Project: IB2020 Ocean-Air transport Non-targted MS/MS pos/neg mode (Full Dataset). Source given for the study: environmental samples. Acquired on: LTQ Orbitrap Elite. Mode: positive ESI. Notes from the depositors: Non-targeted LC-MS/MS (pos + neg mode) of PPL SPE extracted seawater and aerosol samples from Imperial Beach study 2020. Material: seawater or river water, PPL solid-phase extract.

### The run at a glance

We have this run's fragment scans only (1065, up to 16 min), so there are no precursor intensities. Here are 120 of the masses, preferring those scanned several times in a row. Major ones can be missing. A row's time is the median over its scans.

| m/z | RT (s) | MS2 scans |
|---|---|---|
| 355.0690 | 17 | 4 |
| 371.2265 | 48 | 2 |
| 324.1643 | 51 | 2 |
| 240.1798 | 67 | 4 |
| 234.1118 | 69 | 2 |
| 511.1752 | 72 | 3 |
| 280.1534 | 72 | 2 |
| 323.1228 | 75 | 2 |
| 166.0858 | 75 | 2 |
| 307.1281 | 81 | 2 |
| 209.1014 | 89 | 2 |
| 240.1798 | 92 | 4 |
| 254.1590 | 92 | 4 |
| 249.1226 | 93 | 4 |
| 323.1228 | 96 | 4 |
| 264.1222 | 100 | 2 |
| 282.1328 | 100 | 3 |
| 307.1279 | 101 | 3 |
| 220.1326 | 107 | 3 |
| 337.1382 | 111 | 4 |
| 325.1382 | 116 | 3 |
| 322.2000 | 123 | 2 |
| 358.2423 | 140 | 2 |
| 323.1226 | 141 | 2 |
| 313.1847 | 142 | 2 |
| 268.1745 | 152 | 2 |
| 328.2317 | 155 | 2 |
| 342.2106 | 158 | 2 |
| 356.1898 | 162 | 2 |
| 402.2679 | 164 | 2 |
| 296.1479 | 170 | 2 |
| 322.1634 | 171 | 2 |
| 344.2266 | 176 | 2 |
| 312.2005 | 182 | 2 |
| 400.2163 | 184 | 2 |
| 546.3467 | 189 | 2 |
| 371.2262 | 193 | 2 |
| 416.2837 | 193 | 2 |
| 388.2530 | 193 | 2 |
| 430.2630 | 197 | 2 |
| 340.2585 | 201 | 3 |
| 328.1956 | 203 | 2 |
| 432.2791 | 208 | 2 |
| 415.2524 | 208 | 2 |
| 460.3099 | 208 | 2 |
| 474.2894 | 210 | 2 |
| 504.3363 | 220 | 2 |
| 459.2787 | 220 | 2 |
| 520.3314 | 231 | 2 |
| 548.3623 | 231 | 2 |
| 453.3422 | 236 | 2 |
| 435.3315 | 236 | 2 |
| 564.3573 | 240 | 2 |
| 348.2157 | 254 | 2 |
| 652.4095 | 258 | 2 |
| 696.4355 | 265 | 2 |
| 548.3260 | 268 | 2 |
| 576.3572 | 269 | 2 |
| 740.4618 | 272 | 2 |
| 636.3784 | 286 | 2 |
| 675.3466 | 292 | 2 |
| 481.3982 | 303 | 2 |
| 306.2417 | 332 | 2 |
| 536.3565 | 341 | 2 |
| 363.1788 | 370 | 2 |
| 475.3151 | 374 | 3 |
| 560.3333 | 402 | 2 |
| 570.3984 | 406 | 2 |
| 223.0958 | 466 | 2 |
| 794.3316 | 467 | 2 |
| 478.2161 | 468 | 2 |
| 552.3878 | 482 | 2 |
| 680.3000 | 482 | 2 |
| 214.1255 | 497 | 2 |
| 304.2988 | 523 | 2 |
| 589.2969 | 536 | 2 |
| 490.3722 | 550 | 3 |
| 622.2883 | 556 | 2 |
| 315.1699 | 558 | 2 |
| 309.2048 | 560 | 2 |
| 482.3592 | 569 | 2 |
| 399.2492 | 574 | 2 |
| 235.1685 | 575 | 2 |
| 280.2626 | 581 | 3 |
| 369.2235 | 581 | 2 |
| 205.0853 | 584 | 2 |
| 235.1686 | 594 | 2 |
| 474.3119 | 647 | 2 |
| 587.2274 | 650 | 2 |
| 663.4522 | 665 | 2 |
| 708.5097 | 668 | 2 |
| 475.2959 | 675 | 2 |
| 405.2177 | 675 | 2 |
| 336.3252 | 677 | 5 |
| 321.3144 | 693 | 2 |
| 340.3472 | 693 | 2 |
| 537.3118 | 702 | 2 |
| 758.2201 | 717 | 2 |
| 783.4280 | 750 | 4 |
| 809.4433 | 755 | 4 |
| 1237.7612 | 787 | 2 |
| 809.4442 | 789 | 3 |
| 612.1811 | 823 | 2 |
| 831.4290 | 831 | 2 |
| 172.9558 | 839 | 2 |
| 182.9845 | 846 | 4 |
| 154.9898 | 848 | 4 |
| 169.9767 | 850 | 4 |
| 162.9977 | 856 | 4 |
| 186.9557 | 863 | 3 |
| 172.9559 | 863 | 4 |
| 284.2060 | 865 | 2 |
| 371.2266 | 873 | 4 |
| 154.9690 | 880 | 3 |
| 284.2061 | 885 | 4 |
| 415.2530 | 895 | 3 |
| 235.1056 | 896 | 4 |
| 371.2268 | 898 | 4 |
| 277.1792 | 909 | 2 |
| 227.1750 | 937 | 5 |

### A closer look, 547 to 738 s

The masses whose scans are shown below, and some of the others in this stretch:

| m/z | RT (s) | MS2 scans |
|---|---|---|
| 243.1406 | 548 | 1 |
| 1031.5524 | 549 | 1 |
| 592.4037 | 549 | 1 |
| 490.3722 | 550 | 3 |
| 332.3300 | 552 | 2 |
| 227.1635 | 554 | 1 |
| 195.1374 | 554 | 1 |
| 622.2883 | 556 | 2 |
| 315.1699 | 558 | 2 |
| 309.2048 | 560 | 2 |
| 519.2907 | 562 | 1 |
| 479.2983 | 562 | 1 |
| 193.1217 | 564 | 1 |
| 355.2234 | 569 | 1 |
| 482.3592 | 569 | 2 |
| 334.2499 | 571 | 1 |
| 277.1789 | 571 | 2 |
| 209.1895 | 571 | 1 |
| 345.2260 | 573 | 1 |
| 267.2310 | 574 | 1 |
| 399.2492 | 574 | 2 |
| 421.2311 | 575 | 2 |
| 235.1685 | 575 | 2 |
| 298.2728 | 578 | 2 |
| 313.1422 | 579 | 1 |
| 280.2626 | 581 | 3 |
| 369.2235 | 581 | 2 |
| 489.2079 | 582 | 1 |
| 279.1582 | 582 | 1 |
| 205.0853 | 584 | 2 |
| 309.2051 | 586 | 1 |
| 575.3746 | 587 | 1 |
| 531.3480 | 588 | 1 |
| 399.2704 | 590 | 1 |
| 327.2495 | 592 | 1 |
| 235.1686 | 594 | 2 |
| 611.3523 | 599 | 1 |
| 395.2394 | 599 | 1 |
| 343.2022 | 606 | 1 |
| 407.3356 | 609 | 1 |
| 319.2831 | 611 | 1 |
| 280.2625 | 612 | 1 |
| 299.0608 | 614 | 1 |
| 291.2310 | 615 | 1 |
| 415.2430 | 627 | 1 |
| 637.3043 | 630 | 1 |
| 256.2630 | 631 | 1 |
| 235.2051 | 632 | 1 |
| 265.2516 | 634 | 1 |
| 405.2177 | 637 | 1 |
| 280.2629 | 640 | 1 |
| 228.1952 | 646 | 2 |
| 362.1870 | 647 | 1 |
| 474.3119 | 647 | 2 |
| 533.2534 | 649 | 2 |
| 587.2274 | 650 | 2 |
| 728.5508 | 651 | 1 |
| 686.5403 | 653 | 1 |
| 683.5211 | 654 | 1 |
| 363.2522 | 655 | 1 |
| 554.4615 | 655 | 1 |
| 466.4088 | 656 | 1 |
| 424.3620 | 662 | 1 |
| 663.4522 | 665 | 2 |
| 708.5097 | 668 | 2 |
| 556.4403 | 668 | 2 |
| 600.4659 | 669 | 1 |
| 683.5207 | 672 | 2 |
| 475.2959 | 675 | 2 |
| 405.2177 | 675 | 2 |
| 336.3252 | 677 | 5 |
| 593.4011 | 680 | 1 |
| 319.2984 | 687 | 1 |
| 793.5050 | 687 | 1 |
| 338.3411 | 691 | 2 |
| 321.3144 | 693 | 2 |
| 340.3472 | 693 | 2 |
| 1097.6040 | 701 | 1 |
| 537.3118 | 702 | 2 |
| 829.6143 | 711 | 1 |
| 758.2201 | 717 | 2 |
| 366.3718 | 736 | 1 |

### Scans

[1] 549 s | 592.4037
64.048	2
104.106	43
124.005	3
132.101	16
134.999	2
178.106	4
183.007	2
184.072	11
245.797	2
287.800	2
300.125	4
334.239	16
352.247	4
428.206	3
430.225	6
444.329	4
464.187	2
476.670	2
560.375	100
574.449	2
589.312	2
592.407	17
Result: Mass differences fit CH4O to 560.375. By mass alone: 132.101 C6H14NO2+, 104.106 C5H14NO+. Formula: undetermined. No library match.

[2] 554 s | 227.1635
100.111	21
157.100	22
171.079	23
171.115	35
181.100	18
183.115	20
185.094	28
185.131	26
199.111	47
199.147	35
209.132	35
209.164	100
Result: Ion formula C13H23O3+; adduct and structure open. A better scan would help confirm this.

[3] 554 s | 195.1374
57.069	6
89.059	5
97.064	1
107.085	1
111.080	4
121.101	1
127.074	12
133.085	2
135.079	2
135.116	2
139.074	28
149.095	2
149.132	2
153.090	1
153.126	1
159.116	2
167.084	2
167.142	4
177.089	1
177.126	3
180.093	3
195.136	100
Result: Ion formula C12H19O2+; adduct and structure open. Estimated probability 1.00.
Peaks: m/z 57.069 C4H9+ | m/z 97.064 C6H9O+ (C6H10O lost) | m/z 107.085 C8H11+ (C4H8O2 lost) | m/z 111.080 C7H11O+ (C5H8O lost) | m/z 121.101 C9H13+ (C3H6O2 lost) | m/z 127.074 C7H11O2+ (C5H8 lost) | m/z 135.079 C9H11O+ (C3H8O lost) | m/z 135.116 C10H15+ (C2H4O2 lost) | m/z 139.074 C8H11O2+ (C4H8 lost) | m/z 149.095 C10H13O+ (C2H6O lost) | m/z 149.132 C11H17+ (CH2O2 lost) | m/z 153.090 C9H13O2+ (C3H6 lost) | m/z 153.126 C10H17O+ (C2H2O lost) | m/z 159.116 C12H15+ (2 H2O lost) | m/z 167.142 C11H19O+ (CO lost) | m/z 177.126 C12H17O+ (H2O lost) | m/z 195.136 C12H19O2+ (precursor)

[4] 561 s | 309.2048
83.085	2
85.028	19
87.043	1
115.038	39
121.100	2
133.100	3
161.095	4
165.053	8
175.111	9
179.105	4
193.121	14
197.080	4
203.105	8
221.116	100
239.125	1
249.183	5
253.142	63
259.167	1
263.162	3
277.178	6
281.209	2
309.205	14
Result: Ion formula C18H29O4+; adduct and structure open. Estimated probability 0.99.
Peaks: m/z 85.028 C4H5O2+ | m/z 115.038 C5H7O3+ | m/z 165.053 C9H9O3+ | m/z 175.111 C12H15O+ | m/z 179.105 C11H15O2+ | m/z 193.121 C12H17O2+ | m/z 197.080 C10H13O4+ | m/z 221.116 C13H17O3+ (C5H12O lost) | m/z 249.183 C16H25O2+ (C2H4O2 lost) | m/z 253.142 C14H21O4+ (C4H8 lost) | m/z 277.178 C17H25O3+ (CH4O lost) | m/z 309.205 C18H29O4+ (precursor)

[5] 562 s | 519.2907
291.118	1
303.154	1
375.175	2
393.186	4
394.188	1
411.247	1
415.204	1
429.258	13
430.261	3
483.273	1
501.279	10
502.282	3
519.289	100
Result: Likely formula C27H44O8 ([M+Na]+, ion C27H44NaO8+). Estimated probability 0.99.
Peaks: m/z 291.118 C14H20NaO5+ | m/z 303.154 C16H24NaO4+ | m/z 375.175 C19H28NaO6+ | m/z 393.186 C19H30NaO7+ | m/z 411.247 C24H36NaO4+ | m/z 429.258 C24H38NaO5+ (C3H6O3 lost) | m/z 501.279 C27H42NaO7+ (H2O lost) | m/z 519.289 C27H44NaO8+ (precursor)

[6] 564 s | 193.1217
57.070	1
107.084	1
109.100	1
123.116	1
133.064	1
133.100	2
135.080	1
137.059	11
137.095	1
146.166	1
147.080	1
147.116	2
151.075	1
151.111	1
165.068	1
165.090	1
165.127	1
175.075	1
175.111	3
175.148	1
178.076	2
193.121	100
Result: Ion formula C12H17O2+; adduct and structure open. Estimated probability 1.00.
Peaks: m/z 57.070 C4H9+ | m/z 107.084 C8H11+ (C4H6O2 lost) | m/z 109.100 C8H13+ (C4H4O2 lost) | m/z 123.116 C9H15+ (C3H2O2 lost) | m/z 133.064 C9H9O+ (C3H8O lost) | m/z 133.100 C10H13+ (C2H4O2 lost) | m/z 135.080 C9H11O+ (C3H6O lost) | m/z 137.059 C8H9O2+ (C4H8 lost) | m/z 137.095 C9H13O+ (C3H4O lost) | m/z 147.080 C10H11O+ (C2H6O lost) | m/z 147.116 C11H15+ (CH2O2 lost) | m/z 151.075 C9H11O2+ (C3H6 lost) | m/z 151.111 C10H15O+ (C2H2O lost) | m/z 165.090 C10H13O2+ (C2H4 lost) | m/z 165.127 C11H17O+ (CO lost) | m/z 175.111 C12H15O+ (H2O lost) | m/z 193.121 C12H17O2+ (precursor)

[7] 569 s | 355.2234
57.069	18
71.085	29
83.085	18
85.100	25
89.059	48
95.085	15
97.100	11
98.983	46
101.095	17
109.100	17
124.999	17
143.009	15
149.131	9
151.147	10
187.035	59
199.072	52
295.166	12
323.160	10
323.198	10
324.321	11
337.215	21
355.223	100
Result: Likely formula C16H35O6P ([M+H]+, ion C16H36O6P+). Estimated probability 0.94.
Peaks: m/z 57.069 C4H9+ | m/z 71.085 C5H11+ | m/z 83.085 C6H11+ | m/z 85.100 C6H13+ | m/z 89.059 C4H9O2+ | m/z 95.085 C7H11+ | m/z 97.100 C7H13+ | m/z 98.983 H4O4P+ | m/z 101.095 C6H13O+ | m/z 109.100 C8H13+ | m/z 124.999 C2H6O4P+ | m/z 143.009 C2H8O5P+ | m/z 149.131 C11H17+ | m/z 151.147 C11H19+ | m/z 187.035 C4H12O6P+ | m/z 199.072 C6H16O5P+ | m/z 295.166 C13H28O5P+ (C3H8O lost) | m/z 355.223 C16H36O6P+ (precursor)
Candidates for C16H35O6P [M+H]+, with the chance of each: CCCCCCCCCCCCOP(=O)(O)OCCOCCO (in silico) 0.08 | 2-(2-dodecoxyethoxy)ethyl dihydrogen phosphate, CCCCCCCCCCCCOCCOCCOP(=O)(O)O 0.06 | bis(2-hexoxyethyl) hydrogen phosphate, CCCCCCOCCOP(=O)(O)OCCOCCCCCC 0.04 | not listed 0.82

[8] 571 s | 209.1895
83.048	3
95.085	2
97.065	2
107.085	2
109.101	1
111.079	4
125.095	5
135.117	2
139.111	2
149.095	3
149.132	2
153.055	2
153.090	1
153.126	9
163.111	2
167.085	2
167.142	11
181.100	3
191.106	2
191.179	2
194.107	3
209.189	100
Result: Ion formula C14H25O+; adduct and structure open. Estimated probability 1.00. Class: Organooxygen compounds.
Peaks: m/z 83.048 C5H7O+ | m/z 95.085 C7H11+ | m/z 97.065 C6H9O+ | m/z 107.085 C8H11+ | m/z 109.101 C8H13+ | m/z 111.079 C7H11O+ (C7H14 lost) | m/z 125.095 C8H13O+ (C6H12 lost) | m/z 135.117 C10H15+ (C4H10O lost) | m/z 139.111 C9H15O+ (C5H10 lost) | m/z 149.132 C11H17+ (C3H8O lost) | m/z 153.126 C10H17O+ (C4H8 lost) | m/z 167.142 C11H19O+ (C3H6 lost) | m/z 191.179 C14H23+ (H2O lost) | m/z 209.189 C14H25O+ (precursor)
Candidates for C14H26O2 [M+H-H2O]+, with the chance of each: 2,4,7,9-Tetramethyl-5-decyne-4,7-diol, CC(C)CC(C)(O)C#CC(C)(O)CC(C)C 0.20 | not listed 0.80

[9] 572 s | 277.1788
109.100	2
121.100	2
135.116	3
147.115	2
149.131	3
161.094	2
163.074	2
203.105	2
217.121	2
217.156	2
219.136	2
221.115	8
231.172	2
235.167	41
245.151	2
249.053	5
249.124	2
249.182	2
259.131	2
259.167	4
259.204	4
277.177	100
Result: Ion formula C17H25O3+; adduct and structure open. Estimated probability 0.99.
Peaks: m/z 109.100 C8H13+ | m/z 121.100 C9H13+ | m/z 135.116 C10H15+ | m/z 147.115 C11H15+ | m/z 149.131 C11H17+ | m/z 161.094 C11H13O+ | m/z 163.074 C10H11O2+ | m/z 203.105 C13H15O2+ (C4H10O lost) | m/z 217.121 C14H17O2+ (C3H8O lost) | m/z 219.136 C14H19O2+ (C3H6O lost) | m/z 221.115 C13H17O3+ (C4H8 lost) | m/z 231.172 C16H23O+ (CH2O2 lost) | m/z 235.167 C15H23O2+ (C2H2O lost) | m/z 245.151 C16H21O2+ (CH4O lost) | m/z 249.182 C16H25O2+ (CO lost) | m/z 259.167 C17H23O2+ (H2O lost) | m/z 277.177 C17H25O3+ (precursor)

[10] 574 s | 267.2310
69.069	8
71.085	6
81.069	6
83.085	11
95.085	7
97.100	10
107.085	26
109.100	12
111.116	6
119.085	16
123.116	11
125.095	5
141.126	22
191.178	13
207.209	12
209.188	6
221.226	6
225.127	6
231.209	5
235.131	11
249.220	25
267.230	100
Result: Ion formula C17H31O2+; adduct and structure open. Estimated probability 0.99.
Peaks: m/z 69.069 C5H9+ | m/z 71.085 C5H11+ | m/z 81.069 C6H9+ | m/z 83.085 C6H11+ | m/z 95.085 C7H11+ | m/z 97.100 C7H13+ | m/z 107.085 C8H11+ | m/z 109.100 C8H13+ | m/z 111.116 C8H15+ | m/z 119.085 C9H11+ | m/z 123.116 C9H15+ | m/z 125.095 C8H13O+ | m/z 141.126 C9H17O+ | m/z 191.178 C14H23+ (C3H8O2 lost) | m/z 207.209 C15H27+ (C2H4O2 lost) | m/z 209.188 C14H25O+ (C3H6O lost) | m/z 221.226 C16H29+ (CH2O2 lost) | m/z 231.209 C17H27+ (2 H2O lost) | m/z 249.220 C17H29O+ (H2O lost) | m/z 267.230 C17H31O2+ (precursor)

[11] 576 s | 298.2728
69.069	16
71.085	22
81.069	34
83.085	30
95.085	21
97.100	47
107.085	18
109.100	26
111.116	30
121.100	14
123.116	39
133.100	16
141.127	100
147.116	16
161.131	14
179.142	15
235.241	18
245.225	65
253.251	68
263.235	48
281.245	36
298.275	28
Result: Ion formula C18H36NO2+; adduct and structure open. Estimated probability 0.98.
Peaks: m/z 69.069 C5H9+ | m/z 71.085 C5H11+ | m/z 81.069 C6H9+ | m/z 83.085 C6H11+ | m/z 95.085 C7H11+ | m/z 97.100 C7H13+ | m/z 107.085 C8H11+ | m/z 109.100 C8H13+ | m/z 111.116 C8H15+ | m/z 121.100 C9H13+ | m/z 123.116 C9H15+ | m/z 133.100 C10H13+ | m/z 141.127 C9H17O+ | m/z 147.116 C11H15+ | m/z 161.131 C12H17+ | m/z 235.241 C17H31+ (CH5NO2 lost) | m/z 245.225 C18H29+ (2 H2O + NH3 lost) | m/z 253.251 C17H33O+ (CH3NO lost) | m/z 263.235 C18H31O+ (H2O + NH3 lost) | m/z 281.245 C18H33O2+ (NH3 lost) | m/z 298.275 C18H36NO2+ (precursor)

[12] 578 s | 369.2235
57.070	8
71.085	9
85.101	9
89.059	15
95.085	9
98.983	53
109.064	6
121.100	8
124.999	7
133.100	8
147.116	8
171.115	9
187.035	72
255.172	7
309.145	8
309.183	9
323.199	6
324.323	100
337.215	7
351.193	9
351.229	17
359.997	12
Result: By mass alone: 171.115 C13H15+, 147.116 C11H15+, 133.100 C10H13+, 121.100 C9H13+, 109.064 C7H9O+, 95.085 C7H11+, 89.059 C4H9O2+, 85.101 C6H13+, 71.085 C5H11+, 57.070 C4H9+. Formula: undetermined. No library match.

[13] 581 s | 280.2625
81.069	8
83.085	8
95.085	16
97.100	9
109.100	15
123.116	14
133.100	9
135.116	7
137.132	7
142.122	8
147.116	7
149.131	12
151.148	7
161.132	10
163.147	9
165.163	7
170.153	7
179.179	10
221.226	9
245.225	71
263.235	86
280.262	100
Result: Ion formula C18H34NO+; adduct and structure open. Estimated probability 1.00.
Peaks: m/z 81.069 C6H9+ | m/z 83.085 C6H11+ | m/z 95.085 C7H11+ | m/z 97.100 C7H13+ | m/z 109.100 C8H13+ | m/z 123.116 C9H15+ | m/z 133.100 C10H13+ | m/z 135.116 C10H15+ | m/z 137.132 C10H17+ | m/z 142.122 C8H16NO+ | m/z 147.116 C11H15+ | m/z 149.131 C11H17+ | m/z 151.148 C11H19+ | m/z 163.147 C12H19+ | m/z 165.163 C12H21+ | m/z 170.153 C10H20NO+ | m/z 179.179 C13H23+ | m/z 221.226 C16H29+ (C2H5NO lost) | m/z 245.225 C18H29+ (H2O + NH3 lost) | m/z 263.235 C18H31O+ (NH3 lost) | m/z 280.262 C18H34NO+ (precursor)

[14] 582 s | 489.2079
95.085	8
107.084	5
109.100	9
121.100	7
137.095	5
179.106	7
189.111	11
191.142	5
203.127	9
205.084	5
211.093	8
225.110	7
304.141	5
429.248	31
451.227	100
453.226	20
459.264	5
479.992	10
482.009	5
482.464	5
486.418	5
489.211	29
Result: Tentative composition C24H34NaO9+. A better scan would help confirm this.

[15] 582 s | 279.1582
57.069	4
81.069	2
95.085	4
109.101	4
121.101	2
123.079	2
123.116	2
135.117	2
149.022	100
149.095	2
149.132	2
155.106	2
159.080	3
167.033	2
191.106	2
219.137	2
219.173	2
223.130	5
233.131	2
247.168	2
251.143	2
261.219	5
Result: Ion formula C16H23O4+; adduct and structure open. Estimated probability 1.00. Class: Benzene and substituted derivatives.
Peaks: m/z 57.069 C4H9+ | m/z 149.022 C8H5O3+ | m/z 223.130 C13H19O3+ (C3H4O lost)

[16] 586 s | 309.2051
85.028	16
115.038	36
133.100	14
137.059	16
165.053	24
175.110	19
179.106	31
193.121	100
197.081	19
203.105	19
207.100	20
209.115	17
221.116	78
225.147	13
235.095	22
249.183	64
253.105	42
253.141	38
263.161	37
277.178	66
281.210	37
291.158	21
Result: Likely formula C18H28O4 ([M+H]+, ion C18H29O4+). Estimated probability 0.73.
Peaks: m/z 85.028 C4H5O2+ | m/z 115.038 C5H7O3+ | m/z 133.100 C10H13+ | m/z 137.059 C8H9O2+ | m/z 165.053 C9H9O3+ | m/z 175.110 C12H15O+ | m/z 179.106 C11H15O2+ | m/z 193.121 C12H17O2+ | m/z 207.100 C12H15O3+ | m/z 209.115 C12H17O3+ | m/z 221.116 C13H17O3+ (C5H12O lost) | m/z 225.147 C13H21O3+ (C5H8O lost) | m/z 249.183 C16H25O2+ (C2H4O2 lost) | m/z 253.141 C14H21O4+ (C4H8 lost) | m/z 277.178 C17H25O3+ (CH4O lost) | m/z 281.210 C17H29O3+ (CO lost)

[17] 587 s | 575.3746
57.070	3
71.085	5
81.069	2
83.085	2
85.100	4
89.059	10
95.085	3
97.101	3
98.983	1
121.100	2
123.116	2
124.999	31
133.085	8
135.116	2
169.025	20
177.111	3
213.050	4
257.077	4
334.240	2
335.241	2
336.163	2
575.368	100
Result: By mass alone: 135.116 C10H15+, 133.085 C6H13O3+, 123.116 C9H15+, 121.100 C9H13+, 97.101 C7H13+, 95.085 C7H11+, 89.059 C4H9O2+, 85.100 C6H13+, 83.085 C6H11+, 81.069 C6H9+, 71.085 C5H11+, 57.070 C4H9+. Candidate ion formulas, none certain: C28H56NaO10+ 0.21. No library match.

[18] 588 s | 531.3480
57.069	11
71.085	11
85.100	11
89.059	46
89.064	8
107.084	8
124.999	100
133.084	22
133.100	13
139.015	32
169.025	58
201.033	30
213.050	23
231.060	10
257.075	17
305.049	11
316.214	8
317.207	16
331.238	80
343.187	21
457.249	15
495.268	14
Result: Likely formula C26H52O9 ([M+Na]+, ion C26H52NaO9+). This ion alone may not settle the call. Estimated probability 0.91.
Peaks: m/z 57.069 C4H9+ | m/z 71.085 C5H11+ | m/z 85.100 C6H13+ | m/z 89.059 C4H9O2+ | m/z 107.084 C8H11+ | m/z 133.084 C6H13O3+ | m/z 133.100 C10H13+

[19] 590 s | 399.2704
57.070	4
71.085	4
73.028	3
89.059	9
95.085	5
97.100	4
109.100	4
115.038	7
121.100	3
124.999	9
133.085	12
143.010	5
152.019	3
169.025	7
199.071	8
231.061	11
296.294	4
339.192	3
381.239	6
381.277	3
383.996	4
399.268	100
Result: By mass alone: 133.085 C6H13O3+, 121.100 C9H13+, 115.038 C5H7O3+, 109.100 C8H13+, 97.100 C7H13+, 95.085 C7H11+, 89.059 C4H9O2+, 73.028 C3H5O2+, 71.085 C5H11+, 57.070 C4H9+. Formula: undetermined. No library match.

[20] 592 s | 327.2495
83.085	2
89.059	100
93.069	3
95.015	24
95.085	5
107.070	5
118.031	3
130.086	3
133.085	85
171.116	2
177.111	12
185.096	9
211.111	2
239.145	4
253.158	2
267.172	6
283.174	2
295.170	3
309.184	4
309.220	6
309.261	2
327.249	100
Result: Tentative composition C17H36NaO4+. Estimated probability 0.57.
Peaks: m/z 95.085 C7H11+ | m/z 107.070 C4H11O3+ | m/z 327.249 C17H36NaO4+ (precursor)

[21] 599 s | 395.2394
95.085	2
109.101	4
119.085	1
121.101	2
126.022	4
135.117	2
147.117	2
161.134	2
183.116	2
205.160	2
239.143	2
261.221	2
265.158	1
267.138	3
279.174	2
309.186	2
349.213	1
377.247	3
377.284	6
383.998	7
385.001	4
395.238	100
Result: Tentative composition C20H36NaO6+. A better scan would help confirm this.

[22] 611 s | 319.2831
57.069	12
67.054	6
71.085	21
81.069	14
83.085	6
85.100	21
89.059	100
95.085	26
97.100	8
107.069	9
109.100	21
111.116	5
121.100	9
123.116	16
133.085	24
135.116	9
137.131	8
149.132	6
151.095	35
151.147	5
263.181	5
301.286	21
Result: [M+H]+ of C18H38O4; probably Triethylene Glycol Monododecyl Ether, CCCCCCCCCCCCOCCOCCOCCO or a near isomer. Estimated probability 0.73.
Peaks: m/z 57.069 C4H9+ | m/z 67.054 C5H7+ | m/z 71.085 C5H11+ | m/z 81.069 C6H9+ | m/z 83.085 C6H11+ | m/z 85.100 C6H13+ | m/z 95.085 C7H11+ | m/z 97.100 C7H13+ | m/z 107.069 C4H11O3+ | m/z 109.100 C8H13+ | m/z 111.116 C8H15+ | m/z 121.100 C9H13+ | m/z 123.116 C9H15+ | m/z 135.116 C10H15+ | m/z 137.131 C10H17+ | m/z 149.132 C11H17+ | m/z 151.095 C6H15O4+ | m/z 151.147 C11H19+

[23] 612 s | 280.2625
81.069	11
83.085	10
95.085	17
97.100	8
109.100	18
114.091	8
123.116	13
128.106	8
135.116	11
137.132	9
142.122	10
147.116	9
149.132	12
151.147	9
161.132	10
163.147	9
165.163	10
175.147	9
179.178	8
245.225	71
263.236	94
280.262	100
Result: Likely the lipid FA 18:2 amide (C18H33NO, [M+H]+). Estimated probability 0.76.
Peaks: m/z 81.069 C6H9+ | m/z 83.085 C6H11+ | m/z 95.085 C7H11+ | m/z 97.100 C7H13+ | m/z 109.100 C8H13+ | m/z 114.091 C6H12NO+ | m/z 123.116 C9H15+ | m/z 128.106 C7H14NO+ | m/z 135.116 C10H15+ | m/z 137.132 C10H17+ | m/z 142.122 C8H16NO+ | m/z 147.116 C11H15+ | m/z 149.132 C11H17+ | m/z 151.147 C11H19+ | m/z 163.147 C12H19+ | m/z 165.163 C12H21+ | m/z 179.178 C13H23+ | m/z 245.225 C18H29+ (H2O + NH3 lost) | m/z 263.236 C18H31O+ (NH3 lost) | m/z 280.262 C18H34NO+ (precursor)

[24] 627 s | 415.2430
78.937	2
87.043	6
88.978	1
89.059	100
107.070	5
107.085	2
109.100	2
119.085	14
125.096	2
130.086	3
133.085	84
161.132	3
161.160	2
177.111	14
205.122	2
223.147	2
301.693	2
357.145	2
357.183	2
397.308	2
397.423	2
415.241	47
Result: By mass alone: 133.085 C6H13O3+, 119.085 C9H11+, 107.070 C4H11O3+, 89.059 C4H9O2+, 87.043 C4H7O2+. Candidate ion formulas, none certain: C20H35N2O7+ 0.43; C18H40O8P+ 0.12. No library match.

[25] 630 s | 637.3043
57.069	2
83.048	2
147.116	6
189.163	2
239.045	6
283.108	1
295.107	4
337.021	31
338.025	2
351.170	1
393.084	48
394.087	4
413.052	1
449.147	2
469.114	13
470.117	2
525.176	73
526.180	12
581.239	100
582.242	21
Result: Tentative composition C33H51O8P2+. Estimated probability 0.58.
Peaks: m/z 147.116 C11H15+ | m/z 239.045 C11H12O4P+ | m/z 295.107 C15H20O4P+ | m/z 337.021 C11H15O8P2+ | m/z 393.084 C15H23O8P2+ | m/z 469.114 C21H27O8P2+ | m/z 525.176 C25H35O8P2+ | m/z 581.239 C29H43O8P2+ (C4H8 lost)
Candidates for C33H50O8P2 [M+H]+, with the chance of each: CC(C)(C)c1ccc(OP2(=O)OCC3(CO2)COP(=O)(Oc2ccc(C(C)(C)C)cc2C(C)(C)C)OC3)c(C(C)(C)C)c1 0.47 | not listed 0.53

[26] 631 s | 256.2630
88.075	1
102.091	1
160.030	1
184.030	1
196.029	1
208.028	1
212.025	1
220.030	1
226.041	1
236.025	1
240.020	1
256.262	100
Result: Tentative composition C16H34NO+. A better scan would help confirm this.

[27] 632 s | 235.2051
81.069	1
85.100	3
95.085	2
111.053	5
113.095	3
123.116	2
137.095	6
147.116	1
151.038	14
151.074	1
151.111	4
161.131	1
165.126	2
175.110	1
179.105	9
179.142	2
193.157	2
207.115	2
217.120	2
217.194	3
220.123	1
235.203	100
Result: Ion formula C16H27O+; adduct and structure open.

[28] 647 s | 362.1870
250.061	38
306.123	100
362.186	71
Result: Tentative composition C21H29ClNO2+. Estimated probability 0.83.
Peaks: m/z 250.061 C13H13ClNO2+ | m/z 306.123 C17H21ClNO2+ (C4H8 lost) | m/z 362.186 C21H29ClNO2+ (precursor)

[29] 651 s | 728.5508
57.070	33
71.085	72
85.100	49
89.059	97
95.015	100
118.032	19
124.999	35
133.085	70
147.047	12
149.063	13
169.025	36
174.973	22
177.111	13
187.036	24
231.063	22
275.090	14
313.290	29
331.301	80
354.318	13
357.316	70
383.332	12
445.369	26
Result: By mass alone: 133.085 C6H13O3+, 89.059 C4H9O2+, 85.100 C6H13+, 71.085 C5H11+, 57.070 C4H9+. Formula: undetermined. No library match.

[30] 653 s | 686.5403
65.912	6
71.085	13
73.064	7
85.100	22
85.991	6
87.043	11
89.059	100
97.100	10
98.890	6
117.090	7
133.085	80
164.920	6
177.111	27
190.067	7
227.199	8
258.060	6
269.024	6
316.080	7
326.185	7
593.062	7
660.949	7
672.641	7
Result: Tentatively CCCCCCCCCCCCCCCOCCOCCOCCOCCOCCOCCOCCOCCOCCOCCO or a related isomer (C35H72O11, [M+NH4]+). A better scan would help confirm this. Estimated probability 0.52.
Peaks: m/z 71.085 C5H11+ | m/z 73.064 C4H9O+ | m/z 85.100 C6H13+ | m/z 87.043 C4H7O2+ | m/z 89.059 C4H9O2+ | m/z 97.100 C7H13+ | m/z 117.090 C6H13O2+ | m/z 133.085 C6H13O3+ | m/z 177.111 C8H17O4+ | m/z 227.199 C14H27O2+
Candidates for C35H72O11 [M+NH4]+, with the chance of each: CCCCCCCCCCCCCCCOCCOCCOCCOCCOCCOCCOCCOCCOCCOCCO 0.33 | not listed 0.67

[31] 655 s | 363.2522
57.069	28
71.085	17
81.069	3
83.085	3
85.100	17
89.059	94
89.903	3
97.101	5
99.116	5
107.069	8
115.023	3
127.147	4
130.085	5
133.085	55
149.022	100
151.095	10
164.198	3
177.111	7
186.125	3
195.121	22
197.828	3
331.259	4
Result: Likely formula C22H34O4 ([M+H]+, ion C22H35O4+). Estimated probability 0.89. Class: Benzene and substituted derivatives.
Peaks: m/z 57.069 C4H9+ | m/z 71.085 C5H11+ | m/z 85.100 C6H13+ | m/z 97.101 C7H13+ | m/z 99.116 C7H15+ | m/z 107.069 C4H11O3+ | m/z 149.022 C8H5O3+ | m/z 151.095 C6H15O4+
Candidates for C22H34O4 [M+H]+, with the chance of each: Diisoheptyl phthalate, CC(C)CCCCOC(=O)c1ccccc1C(=O)OCCCCC(C)C 0.20 | Diheptyl phthalate, CCCCCCCOC(=O)c1ccccc1C(=O)OCCCCCCC 0.20 | bis(2,4-dimethylpentan-3-yl) benzene-1,2-dicarboxylate, CC(C)C(OC(=O)c1ccccc1C(=O)OC(C(C)C)C(C)C)C(C)C 0.05 | not listed 0.55

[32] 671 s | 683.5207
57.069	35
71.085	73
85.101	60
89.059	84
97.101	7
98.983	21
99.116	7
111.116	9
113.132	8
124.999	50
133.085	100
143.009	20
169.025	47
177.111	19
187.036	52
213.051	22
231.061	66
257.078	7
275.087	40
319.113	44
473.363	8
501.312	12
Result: By mass alone: 133.085 C6H13O3+, 113.132 C8H17+, 111.116 C8H15+, 99.116 C7H15+, 97.101 C7H13+, 89.059 C4H9O2+, 85.101 C6H13+, 71.085 C5H11+, 57.069 C4H9+. Candidate ion formulas, none certain: C36H76O9P+ 0.28. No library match.

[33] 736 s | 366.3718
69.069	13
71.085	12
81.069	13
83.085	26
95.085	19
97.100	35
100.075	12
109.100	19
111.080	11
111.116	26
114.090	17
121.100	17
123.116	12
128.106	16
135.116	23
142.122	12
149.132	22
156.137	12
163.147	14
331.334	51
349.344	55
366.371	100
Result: Tentatively the lipid FA 24:1 amide (C24H47NO, [M+H]+). Estimated probability 0.54.
Peaks: m/z 69.069 C5H9+ | m/z 71.085 C5H11+ | m/z 81.069 C6H9+ | m/z 83.085 C6H11+ | m/z 95.085 C7H11+ | m/z 97.100 C7H13+ | m/z 100.075 C5H10NO+ | m/z 109.100 C8H13+ | m/z 111.080 C7H11O+ | m/z 111.116 C8H15+ | m/z 114.090 C6H12NO+ | m/z 121.100 C9H13+ | m/z 123.116 C9H15+ | m/z 128.106 C7H14NO+ | m/z 135.116 C10H15+ | m/z 142.122 C8H16NO+ | m/z 149.132 C11H17+ | m/z 156.137 C9H18NO+ | m/z 163.147 C12H19+ | m/z 331.334 C24H43+ (H2O + NH3 lost) | m/z 349.344 C24H45O+ (NH3 lost) | m/z 366.371 C24H48NO+ (precursor)

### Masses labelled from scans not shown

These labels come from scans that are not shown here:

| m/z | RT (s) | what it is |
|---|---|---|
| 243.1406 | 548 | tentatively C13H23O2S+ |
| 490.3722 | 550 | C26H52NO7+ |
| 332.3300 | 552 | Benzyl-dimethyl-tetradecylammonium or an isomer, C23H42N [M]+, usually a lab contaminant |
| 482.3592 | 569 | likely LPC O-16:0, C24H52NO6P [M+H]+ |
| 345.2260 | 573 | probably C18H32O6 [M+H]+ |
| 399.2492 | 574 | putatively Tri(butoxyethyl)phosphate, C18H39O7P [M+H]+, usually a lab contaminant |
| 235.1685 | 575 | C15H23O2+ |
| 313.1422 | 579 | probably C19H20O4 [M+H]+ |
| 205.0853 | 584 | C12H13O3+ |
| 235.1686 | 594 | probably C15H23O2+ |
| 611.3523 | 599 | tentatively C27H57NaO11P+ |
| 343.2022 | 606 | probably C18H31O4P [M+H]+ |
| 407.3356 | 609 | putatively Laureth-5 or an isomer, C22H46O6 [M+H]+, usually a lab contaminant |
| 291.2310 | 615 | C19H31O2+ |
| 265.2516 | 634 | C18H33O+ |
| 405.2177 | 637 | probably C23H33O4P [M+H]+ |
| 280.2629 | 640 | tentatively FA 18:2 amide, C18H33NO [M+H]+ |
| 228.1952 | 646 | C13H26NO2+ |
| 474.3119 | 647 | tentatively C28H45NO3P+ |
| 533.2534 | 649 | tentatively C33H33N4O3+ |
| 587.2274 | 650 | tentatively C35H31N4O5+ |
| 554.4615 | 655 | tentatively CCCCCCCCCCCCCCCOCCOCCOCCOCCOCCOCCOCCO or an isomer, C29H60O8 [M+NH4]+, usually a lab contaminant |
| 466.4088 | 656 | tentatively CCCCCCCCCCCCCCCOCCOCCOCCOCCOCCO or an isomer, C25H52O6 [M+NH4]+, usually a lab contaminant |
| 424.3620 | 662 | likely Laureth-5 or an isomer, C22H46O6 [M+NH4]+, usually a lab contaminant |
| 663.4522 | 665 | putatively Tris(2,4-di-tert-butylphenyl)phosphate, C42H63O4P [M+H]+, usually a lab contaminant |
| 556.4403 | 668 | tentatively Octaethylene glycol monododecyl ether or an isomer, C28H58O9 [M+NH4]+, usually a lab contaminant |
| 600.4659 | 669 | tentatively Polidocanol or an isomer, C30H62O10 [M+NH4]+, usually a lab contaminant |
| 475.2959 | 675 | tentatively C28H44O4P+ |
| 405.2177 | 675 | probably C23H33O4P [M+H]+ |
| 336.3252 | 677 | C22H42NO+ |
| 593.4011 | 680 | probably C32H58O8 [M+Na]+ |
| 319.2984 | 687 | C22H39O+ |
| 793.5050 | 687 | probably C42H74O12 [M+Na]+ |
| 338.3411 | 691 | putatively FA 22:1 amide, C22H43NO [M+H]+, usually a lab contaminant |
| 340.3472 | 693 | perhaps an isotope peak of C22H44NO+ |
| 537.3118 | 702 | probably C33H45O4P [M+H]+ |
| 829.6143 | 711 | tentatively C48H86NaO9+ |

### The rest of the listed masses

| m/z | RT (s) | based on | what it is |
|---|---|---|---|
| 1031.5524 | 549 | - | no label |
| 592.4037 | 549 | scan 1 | no label |
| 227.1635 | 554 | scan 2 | probably C13H23O3+ |
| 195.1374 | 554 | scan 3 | C12H19O2+ |
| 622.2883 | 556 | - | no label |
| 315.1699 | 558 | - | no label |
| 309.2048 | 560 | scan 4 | C18H29O4+ |
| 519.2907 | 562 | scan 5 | probably C27H44O8 [M+Na]+ |
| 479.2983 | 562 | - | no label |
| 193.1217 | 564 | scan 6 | C12H17O2+ |
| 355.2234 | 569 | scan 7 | probably C16H35O6P [M+H]+ |
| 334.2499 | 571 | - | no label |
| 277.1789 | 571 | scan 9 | C17H25O3+ |
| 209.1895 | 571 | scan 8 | C14H25O+ |
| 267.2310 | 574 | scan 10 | C17H31O2+ |
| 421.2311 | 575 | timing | probably [M+Na]+ of the molecule that gives 399.2492 (putatively Tri(butoxyethyl)phosphate), usually a lab contaminant |
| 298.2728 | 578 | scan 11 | C18H36NO2+ |
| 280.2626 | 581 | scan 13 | C18H34NO+ |
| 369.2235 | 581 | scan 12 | no label |
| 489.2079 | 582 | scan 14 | tentatively C24H34NaO9+ |
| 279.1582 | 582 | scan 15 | C16H23O4+ |
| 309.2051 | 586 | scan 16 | probably C18H28O4 [M+H]+ |
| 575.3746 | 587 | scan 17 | no label |
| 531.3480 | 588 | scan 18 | probably C26H52O9 [M+Na]+ |
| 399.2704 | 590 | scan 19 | no label |
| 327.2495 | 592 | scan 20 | tentatively C17H36NaO4+ |
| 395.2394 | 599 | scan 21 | tentatively C20H36NaO6+ |
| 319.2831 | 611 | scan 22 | likely Triethylene Glycol Monododecyl Ether or an isomer, C18H38O4 [M+H]+, usually a lab contaminant |
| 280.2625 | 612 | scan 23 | likely FA 18:2 amide, C18H33NO [M+H]+ |
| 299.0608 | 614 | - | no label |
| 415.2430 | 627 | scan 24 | no label |
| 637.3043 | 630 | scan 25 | tentatively C33H51O8P2+ |
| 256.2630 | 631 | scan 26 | tentatively C16H34NO+ |
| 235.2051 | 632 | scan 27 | probably C16H27O+ |
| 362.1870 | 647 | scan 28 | tentatively C21H29ClNO2+ |
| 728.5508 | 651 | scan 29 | no label |
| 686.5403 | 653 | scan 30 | tentatively CCCCCCCCCCCCCCCOCCOCCOCCOCCOCCOCCOCCOCCOCCOCCO or an isomer, C35H72O11 [M+NH4]+, usually a lab contaminant |
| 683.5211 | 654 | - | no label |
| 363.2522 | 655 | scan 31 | probably C22H34O4 [M+H]+ |
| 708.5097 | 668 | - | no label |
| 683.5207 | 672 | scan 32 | no label |
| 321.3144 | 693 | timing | probably [M+H-NH3]+ of the molecule that gives 338.3411 (putatively FA 22:1 amide), usually a lab contaminant |
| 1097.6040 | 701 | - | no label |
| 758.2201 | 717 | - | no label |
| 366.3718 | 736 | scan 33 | tentatively FA 24:1 amide, C24H47NO [M+H]+, usually a lab contaminant |

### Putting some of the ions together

- At 574 s, 2 masses probably come from one molecule, putatively Tri(butoxyethyl)phosphate (C18H39O7P), usually a lab contaminant: 399.2492 [M+H]+ and 421.2311 [M+Na]+.
- At 691 s, 2 masses probably come from one molecule, putatively FA 22:1 amide (C22H43NO), usually a lab contaminant: 338.3411 [M+H]+ and 321.3144 [M+H-NH3]+.